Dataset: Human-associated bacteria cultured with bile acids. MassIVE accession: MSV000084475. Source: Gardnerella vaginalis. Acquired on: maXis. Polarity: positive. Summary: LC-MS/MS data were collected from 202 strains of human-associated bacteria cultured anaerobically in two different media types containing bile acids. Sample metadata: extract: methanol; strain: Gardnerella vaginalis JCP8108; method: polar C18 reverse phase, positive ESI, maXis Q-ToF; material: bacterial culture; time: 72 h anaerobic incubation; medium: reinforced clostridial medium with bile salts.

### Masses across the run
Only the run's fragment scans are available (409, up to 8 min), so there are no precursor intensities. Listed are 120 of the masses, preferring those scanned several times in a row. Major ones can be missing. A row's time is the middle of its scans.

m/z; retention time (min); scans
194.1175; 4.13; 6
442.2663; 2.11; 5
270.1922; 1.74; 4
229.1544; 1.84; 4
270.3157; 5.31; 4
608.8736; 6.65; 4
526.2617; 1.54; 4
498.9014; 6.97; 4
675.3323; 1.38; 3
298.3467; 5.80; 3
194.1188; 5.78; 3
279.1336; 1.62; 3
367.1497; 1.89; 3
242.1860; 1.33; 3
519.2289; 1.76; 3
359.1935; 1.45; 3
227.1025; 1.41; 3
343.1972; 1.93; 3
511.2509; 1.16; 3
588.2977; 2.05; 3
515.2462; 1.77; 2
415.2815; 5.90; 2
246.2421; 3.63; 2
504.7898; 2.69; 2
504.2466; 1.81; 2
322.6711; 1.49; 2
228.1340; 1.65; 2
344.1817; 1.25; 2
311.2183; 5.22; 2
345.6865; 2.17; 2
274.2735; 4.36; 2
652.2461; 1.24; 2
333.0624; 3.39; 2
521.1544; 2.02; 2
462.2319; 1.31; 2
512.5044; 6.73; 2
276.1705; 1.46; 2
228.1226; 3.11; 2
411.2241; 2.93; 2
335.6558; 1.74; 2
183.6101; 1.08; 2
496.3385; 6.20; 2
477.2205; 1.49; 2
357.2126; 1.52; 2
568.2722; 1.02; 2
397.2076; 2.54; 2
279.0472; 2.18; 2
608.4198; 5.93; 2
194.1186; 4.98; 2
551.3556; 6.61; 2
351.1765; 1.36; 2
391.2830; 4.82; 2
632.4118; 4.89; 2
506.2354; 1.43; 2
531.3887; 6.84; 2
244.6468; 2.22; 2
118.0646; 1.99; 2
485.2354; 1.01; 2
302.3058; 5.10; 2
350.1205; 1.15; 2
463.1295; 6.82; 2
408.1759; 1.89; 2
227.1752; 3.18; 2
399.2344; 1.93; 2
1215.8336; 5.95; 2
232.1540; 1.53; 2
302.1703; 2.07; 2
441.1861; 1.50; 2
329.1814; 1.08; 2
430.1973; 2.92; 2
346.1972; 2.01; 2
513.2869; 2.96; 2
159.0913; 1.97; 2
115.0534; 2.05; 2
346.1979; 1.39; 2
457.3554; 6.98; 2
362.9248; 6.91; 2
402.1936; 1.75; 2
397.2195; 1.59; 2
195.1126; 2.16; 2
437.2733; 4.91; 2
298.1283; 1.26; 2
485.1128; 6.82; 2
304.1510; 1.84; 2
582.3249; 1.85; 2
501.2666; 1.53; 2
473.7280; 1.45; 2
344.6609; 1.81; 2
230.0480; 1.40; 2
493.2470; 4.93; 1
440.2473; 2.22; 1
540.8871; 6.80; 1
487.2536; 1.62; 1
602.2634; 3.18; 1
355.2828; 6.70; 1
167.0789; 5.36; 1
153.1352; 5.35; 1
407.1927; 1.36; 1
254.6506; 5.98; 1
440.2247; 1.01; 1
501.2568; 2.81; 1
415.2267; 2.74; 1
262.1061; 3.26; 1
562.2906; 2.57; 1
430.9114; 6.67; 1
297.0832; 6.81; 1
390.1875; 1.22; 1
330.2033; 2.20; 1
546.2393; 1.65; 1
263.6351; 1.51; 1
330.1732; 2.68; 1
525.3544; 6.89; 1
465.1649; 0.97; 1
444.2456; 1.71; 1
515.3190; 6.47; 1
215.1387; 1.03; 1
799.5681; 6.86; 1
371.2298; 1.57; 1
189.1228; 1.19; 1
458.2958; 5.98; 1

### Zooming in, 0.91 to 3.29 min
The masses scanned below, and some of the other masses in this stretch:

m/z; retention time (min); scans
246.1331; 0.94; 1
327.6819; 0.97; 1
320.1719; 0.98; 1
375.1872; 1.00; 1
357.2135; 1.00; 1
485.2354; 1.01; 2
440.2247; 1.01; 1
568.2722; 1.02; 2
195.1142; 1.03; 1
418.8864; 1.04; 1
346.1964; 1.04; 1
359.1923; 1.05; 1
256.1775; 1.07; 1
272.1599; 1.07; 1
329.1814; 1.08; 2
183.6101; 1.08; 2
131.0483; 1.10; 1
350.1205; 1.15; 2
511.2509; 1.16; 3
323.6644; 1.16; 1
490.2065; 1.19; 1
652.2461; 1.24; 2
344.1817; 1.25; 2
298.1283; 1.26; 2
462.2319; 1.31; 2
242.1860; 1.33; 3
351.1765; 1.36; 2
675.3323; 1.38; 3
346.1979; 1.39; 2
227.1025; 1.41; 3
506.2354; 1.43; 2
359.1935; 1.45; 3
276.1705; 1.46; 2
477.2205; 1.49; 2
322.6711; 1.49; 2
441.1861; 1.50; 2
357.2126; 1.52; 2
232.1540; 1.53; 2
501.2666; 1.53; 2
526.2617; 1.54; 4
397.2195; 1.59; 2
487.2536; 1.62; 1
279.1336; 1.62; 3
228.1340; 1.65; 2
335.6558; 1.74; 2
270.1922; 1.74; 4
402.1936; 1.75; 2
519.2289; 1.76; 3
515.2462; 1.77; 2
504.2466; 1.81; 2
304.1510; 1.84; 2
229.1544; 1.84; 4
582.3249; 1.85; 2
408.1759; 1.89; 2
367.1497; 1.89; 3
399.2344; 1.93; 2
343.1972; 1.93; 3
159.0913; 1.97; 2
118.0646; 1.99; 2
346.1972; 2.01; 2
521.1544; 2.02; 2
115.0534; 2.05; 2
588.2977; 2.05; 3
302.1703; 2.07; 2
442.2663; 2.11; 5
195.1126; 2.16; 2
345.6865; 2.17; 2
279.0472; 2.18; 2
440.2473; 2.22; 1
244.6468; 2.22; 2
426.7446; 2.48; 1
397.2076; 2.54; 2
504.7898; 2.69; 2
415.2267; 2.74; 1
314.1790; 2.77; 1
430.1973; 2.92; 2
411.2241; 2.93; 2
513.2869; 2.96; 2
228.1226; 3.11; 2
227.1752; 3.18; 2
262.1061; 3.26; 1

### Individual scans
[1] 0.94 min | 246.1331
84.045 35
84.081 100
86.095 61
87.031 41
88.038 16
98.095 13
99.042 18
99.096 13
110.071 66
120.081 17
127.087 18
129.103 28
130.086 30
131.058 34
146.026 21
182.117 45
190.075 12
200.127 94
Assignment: Ion formula probably C11H20NO5+. Class: Carboxylic acids and derivatives.
Peak assignments: 84.045 = C4H6NO+ | 84.081 = C5H10N+ | 120.081 = C8H10N+ | 130.086 = C6H12NO2+ | 182.117 = C10H16NO2+ | 200.127 = C10H18NO3+

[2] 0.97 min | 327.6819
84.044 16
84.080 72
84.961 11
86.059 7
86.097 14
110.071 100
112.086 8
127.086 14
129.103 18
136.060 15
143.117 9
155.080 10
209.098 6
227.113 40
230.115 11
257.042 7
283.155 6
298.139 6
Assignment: Fragments with one fitting formula: 112.086 C5H10N3+, 110.071 C5H8N3+, 86.097 C5H12N+, 86.059 C4H8NO+, 84.080 C5H10N+, 84.044 C4H6NO+. No confident formula. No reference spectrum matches.

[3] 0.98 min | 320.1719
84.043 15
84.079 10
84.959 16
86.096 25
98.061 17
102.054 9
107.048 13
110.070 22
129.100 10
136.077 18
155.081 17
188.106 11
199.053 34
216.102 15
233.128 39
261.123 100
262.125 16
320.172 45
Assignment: Ion formula probably C15H22N5O3+.
Peak assignments: 86.096 = C5H12N+ | 98.061 = C5H8NO+ | 155.081 = C7H11N2O2+ | 188.106 = C12H14NO+ | 216.102 = C13H14NO2+ | 233.128 = C13H17N2O2+ | 261.123 = C14H17N2O3+ | 320.172 = precursor
Structure candidates, most likely first: N=C(N)NCCCC1NC(=O)C(Cc2ccc(O)cc2)NC1=O as [M+H]+ (38%) | Kyotorphin, N=C(N)NCCCC(NC(=O)C(N)Cc1ccc(O)cc1)C(=O)O as [M+H-H2O]+ (6%) | something else (56%)

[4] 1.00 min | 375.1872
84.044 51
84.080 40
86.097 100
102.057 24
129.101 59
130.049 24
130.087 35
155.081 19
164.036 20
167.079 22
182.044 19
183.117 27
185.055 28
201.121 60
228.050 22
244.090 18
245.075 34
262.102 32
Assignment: Ion C15H27N4O7+, likely [M+H]+ of C15H26N4O7; structure open. A better scan would help confirm this.
Peak assignments: 84.044 = C4H6NO+ | 84.080 = C5H10N+ | 86.097 = C5H12N+ | 130.049 = C5H8NO3+ | 130.087 = C6H12NO2+ | 155.081 = C7H11N2O2+ | 182.044 = C8H8NO4+ | 185.055 = C7H9N2O4+ | 228.050 = C9H10NO6+ | 262.102 = C9H16N3O6+
Structure candidates for C15H26N4O7 [M+H]+, most likely first: Leu-Asn-Glu, CC(C)CC(N)C(=O)NC(CC(N)=O)C(=O)NC(CCC(=O)O)C(=O)O (7%) | Ile-Asn-Glu, CCC(C)C(N)C(=O)NC(CC(N)=O)C(=O)NC(CCC(=O)O)C(=O)O (6%) | something else (87%)

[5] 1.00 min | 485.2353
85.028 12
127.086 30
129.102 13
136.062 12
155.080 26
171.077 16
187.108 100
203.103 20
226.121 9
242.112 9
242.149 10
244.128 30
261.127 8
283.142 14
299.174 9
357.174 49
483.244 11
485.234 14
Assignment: Fragments with one fitting formula: 129.102 C6H13N2O+, 85.028 C4H5O2+. No confident formula. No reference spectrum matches.

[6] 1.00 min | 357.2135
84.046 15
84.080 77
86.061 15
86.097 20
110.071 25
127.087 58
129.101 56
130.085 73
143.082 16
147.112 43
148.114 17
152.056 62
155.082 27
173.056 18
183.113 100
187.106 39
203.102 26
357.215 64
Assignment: Ion formula probably C16H29N4O5+.
Peak assignments: 84.080 = C5H10N+ | 86.097 = C5H12N+ | 110.071 = C5H8N3+ | 127.087 = C6H11N2O+ | 129.101 = C6H13N2O+ | 130.085 = C6H12NO2+ | 143.082 = C6H11N2O2+ | 147.112 = C6H15N2O2+ | 152.056 = C4H10NO5+ | 155.082 = C7H11N2O2+ | 173.056 = C6H9N2O4+ | 183.113 = C9H15N2O2+ | 203.102 = C8H15N2O4+ | 357.215 = precursor

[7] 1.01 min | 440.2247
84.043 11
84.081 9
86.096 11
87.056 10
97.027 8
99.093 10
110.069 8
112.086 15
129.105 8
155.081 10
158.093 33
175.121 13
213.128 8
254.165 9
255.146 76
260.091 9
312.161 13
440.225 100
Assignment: Ion C18H30N7O6+, likely [M+H]+ of C18H29N7O6; structure open. A better scan would help confirm this.
Peak assignments: 84.081 = C5H10N+ | 86.096 = C5H12N+ | 87.056 = C3H7N2O+ | 97.027 = C3H3N3O+• | 158.093 = C6H12N3O2+ | 254.165 = C16H20N3+ | 255.146 = C11H19N4O3+ | 440.225 = precursor
Structure candidates for C18H29N7O6 [M+H]+, most likely first: N=C(N)NCCCC(NC(=O)C1CCCN1C(=O)CNC(=O)C1CCC(=O)N1)C(=O)O (in silico) (13%) | something else (87%)

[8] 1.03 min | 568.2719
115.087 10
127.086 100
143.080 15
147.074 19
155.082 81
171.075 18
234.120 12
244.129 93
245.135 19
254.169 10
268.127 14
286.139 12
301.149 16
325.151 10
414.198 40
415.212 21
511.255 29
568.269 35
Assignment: Ion C24H38N7O9+, likely [M+H]+ of C24H37N7O9; structure open. Class: Polypeptides.
Peak assignments: 115.087 = C5H11N2O+ | 127.086 = C6H11N2O+ | 155.082 = C7H11N2O2+ | 171.075 = C5H9N5O2+• | 234.120 = C7H16N5O4+ | 244.129 = C10H18N3O4+ | 245.135 = C8H17N6O3+ | 286.139 = C12H20N3O5+ | 414.198 = C17H28N5O7+ | 568.269 = precursor
Structure candidates for C24H37N7O9 [M+H]+, most likely first: NCC(=O)N1CCCC1C(=O)N1CC(O)CC1C(=O)NCC(=O)N1CCCC1C(=O)NC(CCC(N)=O)C(=O)O (in silico) (11%) | something else (89%)

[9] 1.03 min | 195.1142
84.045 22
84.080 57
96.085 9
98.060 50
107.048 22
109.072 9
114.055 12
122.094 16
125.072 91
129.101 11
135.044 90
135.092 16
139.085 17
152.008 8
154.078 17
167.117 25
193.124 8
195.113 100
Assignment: Composition C10H15N2O2+; not identified further. A better scan would help confirm this.
Peak assignments: 84.045 = C4H6NO+ | 84.080 = C5H10N+ | 98.060 = C5H8NO+ | 114.055 = C5H8NO2+ | 125.072 = C6H9N2O+ | 135.044 = C8H7O2+ | 135.092 = C8H11N2+ | 167.117 = C9H15N2O+ | 195.113 = precursor

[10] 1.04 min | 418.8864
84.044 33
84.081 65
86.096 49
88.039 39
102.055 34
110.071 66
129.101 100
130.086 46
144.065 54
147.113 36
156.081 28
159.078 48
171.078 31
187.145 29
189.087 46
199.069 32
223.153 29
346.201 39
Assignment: Fragments with one fitting formula: 156.081 C11H10N+, 147.113 C6H15N2O2+, 144.065 C6H10NO3+, 110.071 C5H8N3+, 102.055 C4H8NO2+, 88.039 C3H6NO2+, 86.096 C5H12N+, 84.081 C5H10N+, 84.044 C4H6NO+. No confident formula. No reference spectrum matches.

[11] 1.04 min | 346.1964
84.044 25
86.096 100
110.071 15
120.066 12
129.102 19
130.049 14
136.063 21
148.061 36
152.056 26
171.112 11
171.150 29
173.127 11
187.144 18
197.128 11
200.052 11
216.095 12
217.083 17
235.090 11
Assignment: Ion formula probably C15H28N3O6+.
Peak assignments: 84.044 = C4H6NO+ | 86.096 = C5H12N+ | 110.071 = C5H8N3+ | 120.066 = C4H10NO3+ | 129.102 = C6H13N2O+ | 136.063 = C7H8N2O+• | 148.061 = C5H10NO4+ | 152.056 = C4H10NO5+ | 171.112 = C8H15N2O2+ | 171.150 = C9H19N2O+ | 187.144 = C9H19N2O2+ | 197.128 = C10H17N2O2+ | 217.083 = C8H13N2O5+
Structure candidates for C15H27N3O6 [M+H]+, most likely first: CCC(NC(=O)C(N)CC(C)C)C(=O)NC(CCC(=O)O)C(=O)O (in silico) (11%) | something else (89%)

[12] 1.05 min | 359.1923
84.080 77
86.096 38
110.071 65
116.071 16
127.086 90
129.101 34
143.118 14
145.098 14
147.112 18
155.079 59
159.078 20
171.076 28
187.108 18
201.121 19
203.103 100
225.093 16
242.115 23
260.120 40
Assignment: Fragments with one fitting formula: 171.076 C7H11N2O3+, 143.118 C7H15N2O+, 116.071 C5H10NO2+, 86.096 C5H12N+, 84.080 C5H10N+. No confident formula. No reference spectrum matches.

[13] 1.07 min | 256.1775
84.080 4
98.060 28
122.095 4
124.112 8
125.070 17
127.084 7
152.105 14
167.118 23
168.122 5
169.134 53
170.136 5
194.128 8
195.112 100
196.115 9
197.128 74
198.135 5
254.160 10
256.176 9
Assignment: Ion formula probably C11H22N5O2+. Class: Carboxylic acids and derivatives.
Peak assignments: 84.080 = C5H10N+ | 98.060 = C5H8NO+ | 124.112 = C8H14N+ | 125.070 = C6H9N2O+ | 152.105 = C7H12N4+• | 167.118 = C9H15N2O+ | 169.134 = C9H17N2O+ | 194.128 = C10H16N3O+ | 195.112 = C10H15N2O2+ | 197.128 = C10H17N2O2+ | 198.135 = C8H16N5O+ | 256.176 = precursor
Structure candidates for C11H21N5O2 [M+H]+, most likely first: CC(C)C1NC(=O)C(CCCNC(=N)N)NC1=O (in silico) (16%) | something else (84%)

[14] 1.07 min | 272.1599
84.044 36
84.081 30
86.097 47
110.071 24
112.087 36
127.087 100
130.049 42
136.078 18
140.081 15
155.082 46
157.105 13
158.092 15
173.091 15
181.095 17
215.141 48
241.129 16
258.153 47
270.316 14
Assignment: Ion C12H22N3O4+, likely [M+H]+ of C12H21N3O4; structure open.
Peak assignments: 84.044 = C4H6NO+ | 84.081 = C5H10N+ | 86.097 = C5H12N+ | 110.071 = C5H8N3+ | 112.087 = C5H10N3+ | 127.087 = C6H11N2O+ | 130.049 = C5H8NO3+ | 155.082 = C7H11N2O2+ | 158.092 = C6H12N3O2+ | 173.091 = C7H13N2O3+

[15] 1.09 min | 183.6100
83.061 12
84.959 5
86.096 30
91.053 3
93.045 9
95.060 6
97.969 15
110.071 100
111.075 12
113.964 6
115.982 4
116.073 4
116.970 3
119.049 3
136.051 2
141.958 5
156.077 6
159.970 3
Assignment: No confident formula. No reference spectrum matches.

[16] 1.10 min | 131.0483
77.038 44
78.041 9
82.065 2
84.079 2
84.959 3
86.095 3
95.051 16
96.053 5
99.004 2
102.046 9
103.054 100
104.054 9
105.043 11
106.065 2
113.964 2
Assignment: Composition C9H7O+; not identified further. A better scan would help confirm this.
Peak assignments: 77.038 = C6H5+ | 103.054 = C8H7+

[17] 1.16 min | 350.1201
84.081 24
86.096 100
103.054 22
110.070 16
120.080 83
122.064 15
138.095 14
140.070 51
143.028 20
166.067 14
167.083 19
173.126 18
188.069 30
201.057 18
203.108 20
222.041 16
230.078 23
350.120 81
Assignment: Ion formula probably C15H21NNaO7+. A better scan would help confirm this.
Peak assignments: 84.081 = C5H10N+ | 86.096 = C5H12N+ | 103.054 = C8H7+ | 120.080 = C8H10N+ | 140.070 = C7H10NO2+ | 188.069 = C9H11NNaO2+ | 230.078 = C11H13NNaO3+ | 350.120 = precursor

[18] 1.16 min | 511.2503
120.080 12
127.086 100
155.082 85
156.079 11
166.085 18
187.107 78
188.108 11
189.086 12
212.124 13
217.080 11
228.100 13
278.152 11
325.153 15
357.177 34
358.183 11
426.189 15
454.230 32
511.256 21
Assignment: [M+H]+ of C22H34N6O8; a weak lead is CC(NC(=O)C1CCCN1C(=O)CNC(=O)C1CC(O)CN1C(=O)C1CCCN1C(=O)CN)C(=O)O or something close to it. Class: Polypeptides.
Peak assignments: 120.080 = C8H10N+ | 127.086 = C6H11N2O+ | 155.082 = C7H11N2O2+ | 166.085 = C9H12NO2+ | 187.107 = C8H15N2O3+ | 212.124 = C6H18N3O5+ | 217.080 = C6H11N5O4+• | 357.177 = C15H25N4O6+ | 454.230 = C20H32N5O7+ | 511.256 = precursor
Structure candidates for C22H34N6O8 [M+H]+, most likely first: CC(NC(=O)C1CCCN1C(=O)CNC(=O)C1CC(O)CN1C(=O)C1CCCN1C(=O)CN)C(=O)O (35%) | something else (65%)

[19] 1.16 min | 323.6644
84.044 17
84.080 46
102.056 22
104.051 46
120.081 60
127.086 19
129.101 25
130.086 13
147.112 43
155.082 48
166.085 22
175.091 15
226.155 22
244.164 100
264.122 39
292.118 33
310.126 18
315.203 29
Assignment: Fragments with one fitting formula: 120.081 C8H10N+, 84.044 C4H6NO+. No confident formula. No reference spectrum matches.

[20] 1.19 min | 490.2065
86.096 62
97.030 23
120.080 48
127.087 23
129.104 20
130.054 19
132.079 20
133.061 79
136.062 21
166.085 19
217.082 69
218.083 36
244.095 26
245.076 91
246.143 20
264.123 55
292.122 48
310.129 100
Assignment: Fragments with one fitting formula: 127.087 C6H11N2O+, 86.096 C5H12N+. No confident formula. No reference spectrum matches.

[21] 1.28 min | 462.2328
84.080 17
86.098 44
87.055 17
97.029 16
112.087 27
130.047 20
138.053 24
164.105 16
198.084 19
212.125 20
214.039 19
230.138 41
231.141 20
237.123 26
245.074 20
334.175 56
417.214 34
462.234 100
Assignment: Ion C20H33N5NaO6+, likely [M+Na]+ of C20H33N5O6; structure open. Another ion of the same compound would help confirm this.
Peak assignments: 84.080 = C5H10N+ | 87.055 = C3H7N2O+ | 97.029 = C5H5O2+ | 112.087 = C5H10N3+ | 130.047 = C3H9NNaO3+ | 138.053 = C5H9NNaO2+ | 164.105 = C8H15NNaO+ | 237.123 = C12H17N2O3+ | 245.074 = C7H14N2NaO6+ | 462.234 = precursor

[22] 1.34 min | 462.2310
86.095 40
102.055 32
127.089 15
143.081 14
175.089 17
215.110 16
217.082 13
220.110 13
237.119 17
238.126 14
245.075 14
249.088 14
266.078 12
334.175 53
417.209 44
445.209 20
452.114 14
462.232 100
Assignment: Mass differences fit CH3NO to 417.209. Fragments with one fitting formula: 143.081 C6H11N2O2+, 102.055 C4H8NO2+, 86.095 C5H12N+. No confident formula. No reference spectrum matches.

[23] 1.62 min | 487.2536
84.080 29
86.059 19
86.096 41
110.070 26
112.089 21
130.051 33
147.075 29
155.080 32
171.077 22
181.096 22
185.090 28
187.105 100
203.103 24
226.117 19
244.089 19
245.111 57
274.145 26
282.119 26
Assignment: Fragments with one fitting formula: 130.051 C5H8NO3+, 86.096 C5H12N+, 86.059 C4H8NO+. No confident formula. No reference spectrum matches.

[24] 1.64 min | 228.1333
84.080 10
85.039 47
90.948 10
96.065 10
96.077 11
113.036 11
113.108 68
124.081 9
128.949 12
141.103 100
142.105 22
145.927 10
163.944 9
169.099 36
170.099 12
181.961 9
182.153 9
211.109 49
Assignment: Ion C10H18N3O3+, likely [M+H]+ of C10H17N3O3; structure open. Class: Carboxylic acids and derivatives. A better scan would help confirm this.
Peak assignments: 85.039 = C3H5N2O+ | 113.108 = C6H13N2+ | 141.103 = C7H13N2O+ | 211.109 = C10H15N2O3+
Structure candidates for C10H17N3O3 [M+H]+, most likely first: Cordycedipeptide A, CCC(C)C1NC(=O)C(CC(N)=O)NC1=O (34%) | CC(C)CC1NC(=O)C(CC(N)=O)NC1=O (16%) | something else (50%)

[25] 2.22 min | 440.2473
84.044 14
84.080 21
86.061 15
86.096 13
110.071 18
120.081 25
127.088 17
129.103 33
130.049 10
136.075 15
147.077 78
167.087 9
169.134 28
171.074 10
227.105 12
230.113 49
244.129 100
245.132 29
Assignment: Fragments with one fitting formula: 169.134 C9H17N2O+, 129.103 C6H13N2O+, 120.081 C8H10N+, 86.096 C5H12N+, 86.061 C4H8NO+, 84.080 C5H10N+, 84.044 C4H6NO+. No confident formula. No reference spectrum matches.

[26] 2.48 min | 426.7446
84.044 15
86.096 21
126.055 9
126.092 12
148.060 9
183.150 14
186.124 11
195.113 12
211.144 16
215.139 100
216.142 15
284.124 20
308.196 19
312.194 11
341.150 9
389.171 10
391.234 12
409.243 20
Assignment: Fragments with one fitting formula: 126.092 C7H12NO+, 86.096 C5H12N+, 84.044 C4H6NO+. No confident formula. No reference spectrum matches.

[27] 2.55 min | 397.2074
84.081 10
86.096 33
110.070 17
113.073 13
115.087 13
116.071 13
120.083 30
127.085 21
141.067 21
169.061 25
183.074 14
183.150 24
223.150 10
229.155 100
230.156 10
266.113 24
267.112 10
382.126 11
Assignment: Ion C18H29N4O6+, likely [M+H]+ of C18H28N4O6; structure open. Class: Polypeptides.
Peak assignments: 84.081 = C5H10N+ | 86.096 = C5H12N+ | 115.087 = C5H11N2O+ | 116.071 = C5H10NO2+ | 141.067 = C6H9N2O2+ | 169.061 = C7H9N2O3+ | 229.155 = C11H21N2O3+ | 266.113 = C12H16N3O4+ | 267.112 = C16H15N2O2+
Structure candidates for C18H28N4O6 [M+H]+, most likely first: CCC(C)C(NC(=O)C1CCCN1C(=O)CNC(=O)C1CCC(=O)N1)C(=O)O (in silico) (12%) | CC(C)CC(NC(=O)C1CCCN1C(=O)CNC(=O)C1CCC(=O)N1)C(=O)O (in silico) (6%) | something else (82%)

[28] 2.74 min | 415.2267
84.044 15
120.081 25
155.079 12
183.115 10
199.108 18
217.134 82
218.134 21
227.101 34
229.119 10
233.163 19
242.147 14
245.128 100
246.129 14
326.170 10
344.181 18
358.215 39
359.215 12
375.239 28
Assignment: Fragments with one fitting formula: 120.081 C8H10N+, 84.044 C4H6NO+. No confident formula. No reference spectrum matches.

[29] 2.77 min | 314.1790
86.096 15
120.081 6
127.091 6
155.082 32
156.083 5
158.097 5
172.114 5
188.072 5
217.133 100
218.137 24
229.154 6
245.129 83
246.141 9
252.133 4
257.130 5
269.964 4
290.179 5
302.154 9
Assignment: Fragments with one fitting formula: 120.081 C8H10N+, 86.096 C5H12N+. No confident formula. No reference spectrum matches.

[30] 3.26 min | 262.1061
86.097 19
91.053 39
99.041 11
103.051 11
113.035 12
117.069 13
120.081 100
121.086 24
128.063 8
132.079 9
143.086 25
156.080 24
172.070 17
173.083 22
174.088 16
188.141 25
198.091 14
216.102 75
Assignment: Ion C14H16NO4+, likely [M+H]+ of C14H15NO4; structure open.
Peak assignments: 91.053 = C7H7+ | 117.069 = C9H9+ | 120.081 = C8H10N+ | 143.086 = C11H11+ | 156.080 = C11H10N+ | 173.083 = C11H11NO+• | 198.091 = C13H12NO+ | 216.102 = C13H14NO2+

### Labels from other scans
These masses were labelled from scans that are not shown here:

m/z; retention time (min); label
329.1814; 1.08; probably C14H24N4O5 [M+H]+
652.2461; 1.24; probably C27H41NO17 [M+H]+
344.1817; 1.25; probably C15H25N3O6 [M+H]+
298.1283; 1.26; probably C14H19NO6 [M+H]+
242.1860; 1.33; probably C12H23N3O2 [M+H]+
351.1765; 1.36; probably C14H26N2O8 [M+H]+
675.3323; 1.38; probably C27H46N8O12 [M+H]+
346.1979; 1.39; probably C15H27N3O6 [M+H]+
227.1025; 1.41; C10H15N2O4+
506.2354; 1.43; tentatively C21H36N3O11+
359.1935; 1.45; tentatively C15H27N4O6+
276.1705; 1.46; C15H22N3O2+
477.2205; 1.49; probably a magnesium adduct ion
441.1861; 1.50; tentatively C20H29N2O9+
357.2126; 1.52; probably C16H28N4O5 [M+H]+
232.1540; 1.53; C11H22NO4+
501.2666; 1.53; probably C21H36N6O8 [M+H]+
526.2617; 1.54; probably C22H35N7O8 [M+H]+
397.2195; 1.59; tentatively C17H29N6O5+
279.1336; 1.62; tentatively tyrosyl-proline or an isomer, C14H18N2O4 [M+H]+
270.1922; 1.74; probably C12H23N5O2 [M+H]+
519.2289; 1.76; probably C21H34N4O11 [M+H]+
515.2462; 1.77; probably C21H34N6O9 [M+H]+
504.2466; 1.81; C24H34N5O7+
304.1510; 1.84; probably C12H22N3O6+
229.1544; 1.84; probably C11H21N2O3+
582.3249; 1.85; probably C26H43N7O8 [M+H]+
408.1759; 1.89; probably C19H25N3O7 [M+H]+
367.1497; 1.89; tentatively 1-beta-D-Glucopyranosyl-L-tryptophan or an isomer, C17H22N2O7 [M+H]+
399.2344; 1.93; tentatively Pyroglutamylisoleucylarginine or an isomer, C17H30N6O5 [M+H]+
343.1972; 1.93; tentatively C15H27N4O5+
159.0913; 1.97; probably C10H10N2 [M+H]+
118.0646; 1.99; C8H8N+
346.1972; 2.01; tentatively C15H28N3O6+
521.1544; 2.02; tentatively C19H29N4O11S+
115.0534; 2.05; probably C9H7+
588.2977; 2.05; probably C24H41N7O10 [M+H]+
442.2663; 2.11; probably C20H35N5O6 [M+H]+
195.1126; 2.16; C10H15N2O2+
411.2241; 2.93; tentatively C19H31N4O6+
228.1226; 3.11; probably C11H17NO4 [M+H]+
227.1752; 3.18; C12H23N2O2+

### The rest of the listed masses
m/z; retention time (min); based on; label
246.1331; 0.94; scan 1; tentatively C11H20NO5+
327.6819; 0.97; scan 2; no label
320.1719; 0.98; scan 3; tentatively C15H22N5O3+
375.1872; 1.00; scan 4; probably C15H26N4O7 [M+H]+
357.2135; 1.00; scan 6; tentatively C16H29N4O5+
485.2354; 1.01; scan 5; no label
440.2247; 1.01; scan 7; probably C18H29N7O6 [M+H]+
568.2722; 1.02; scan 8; probably C24H37N7O9 [M+H]+
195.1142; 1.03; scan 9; probably C10H15N2O2+
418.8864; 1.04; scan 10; no label
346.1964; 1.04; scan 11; tentatively C15H28N3O6+
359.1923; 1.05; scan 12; no label
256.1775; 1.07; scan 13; tentatively C11H22N5O2+
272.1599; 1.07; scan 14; probably C12H21N3O4 [M+H]+
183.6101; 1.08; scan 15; no label
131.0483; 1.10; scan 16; probably C9H7O+
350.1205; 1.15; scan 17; tentatively C15H21NNaO7+
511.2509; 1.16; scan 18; tentatively CC(NC(=O)C1CCCN1C(=O)CNC(=O)C1CC(O)CN1C(=O)C1CCCN1C(=O)CN)C(=O)O or an isomer, C22H34N6O8 [M+H]+
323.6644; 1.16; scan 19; no label
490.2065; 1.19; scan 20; no label
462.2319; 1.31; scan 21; probably C20H33N5O6 [M+Na]+
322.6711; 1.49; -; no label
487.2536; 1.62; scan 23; no label
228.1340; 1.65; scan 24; probably C10H17N3O3 [M+H]+
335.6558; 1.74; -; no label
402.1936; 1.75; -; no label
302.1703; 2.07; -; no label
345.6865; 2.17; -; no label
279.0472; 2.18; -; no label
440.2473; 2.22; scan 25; no label
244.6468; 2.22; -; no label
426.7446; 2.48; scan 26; no label
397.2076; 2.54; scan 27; probably C18H28N4O6 [M+H]+
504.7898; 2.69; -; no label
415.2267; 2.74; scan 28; no label
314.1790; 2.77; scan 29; no label
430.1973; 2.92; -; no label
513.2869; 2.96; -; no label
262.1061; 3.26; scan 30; probably C14H15NO4 [M+H]+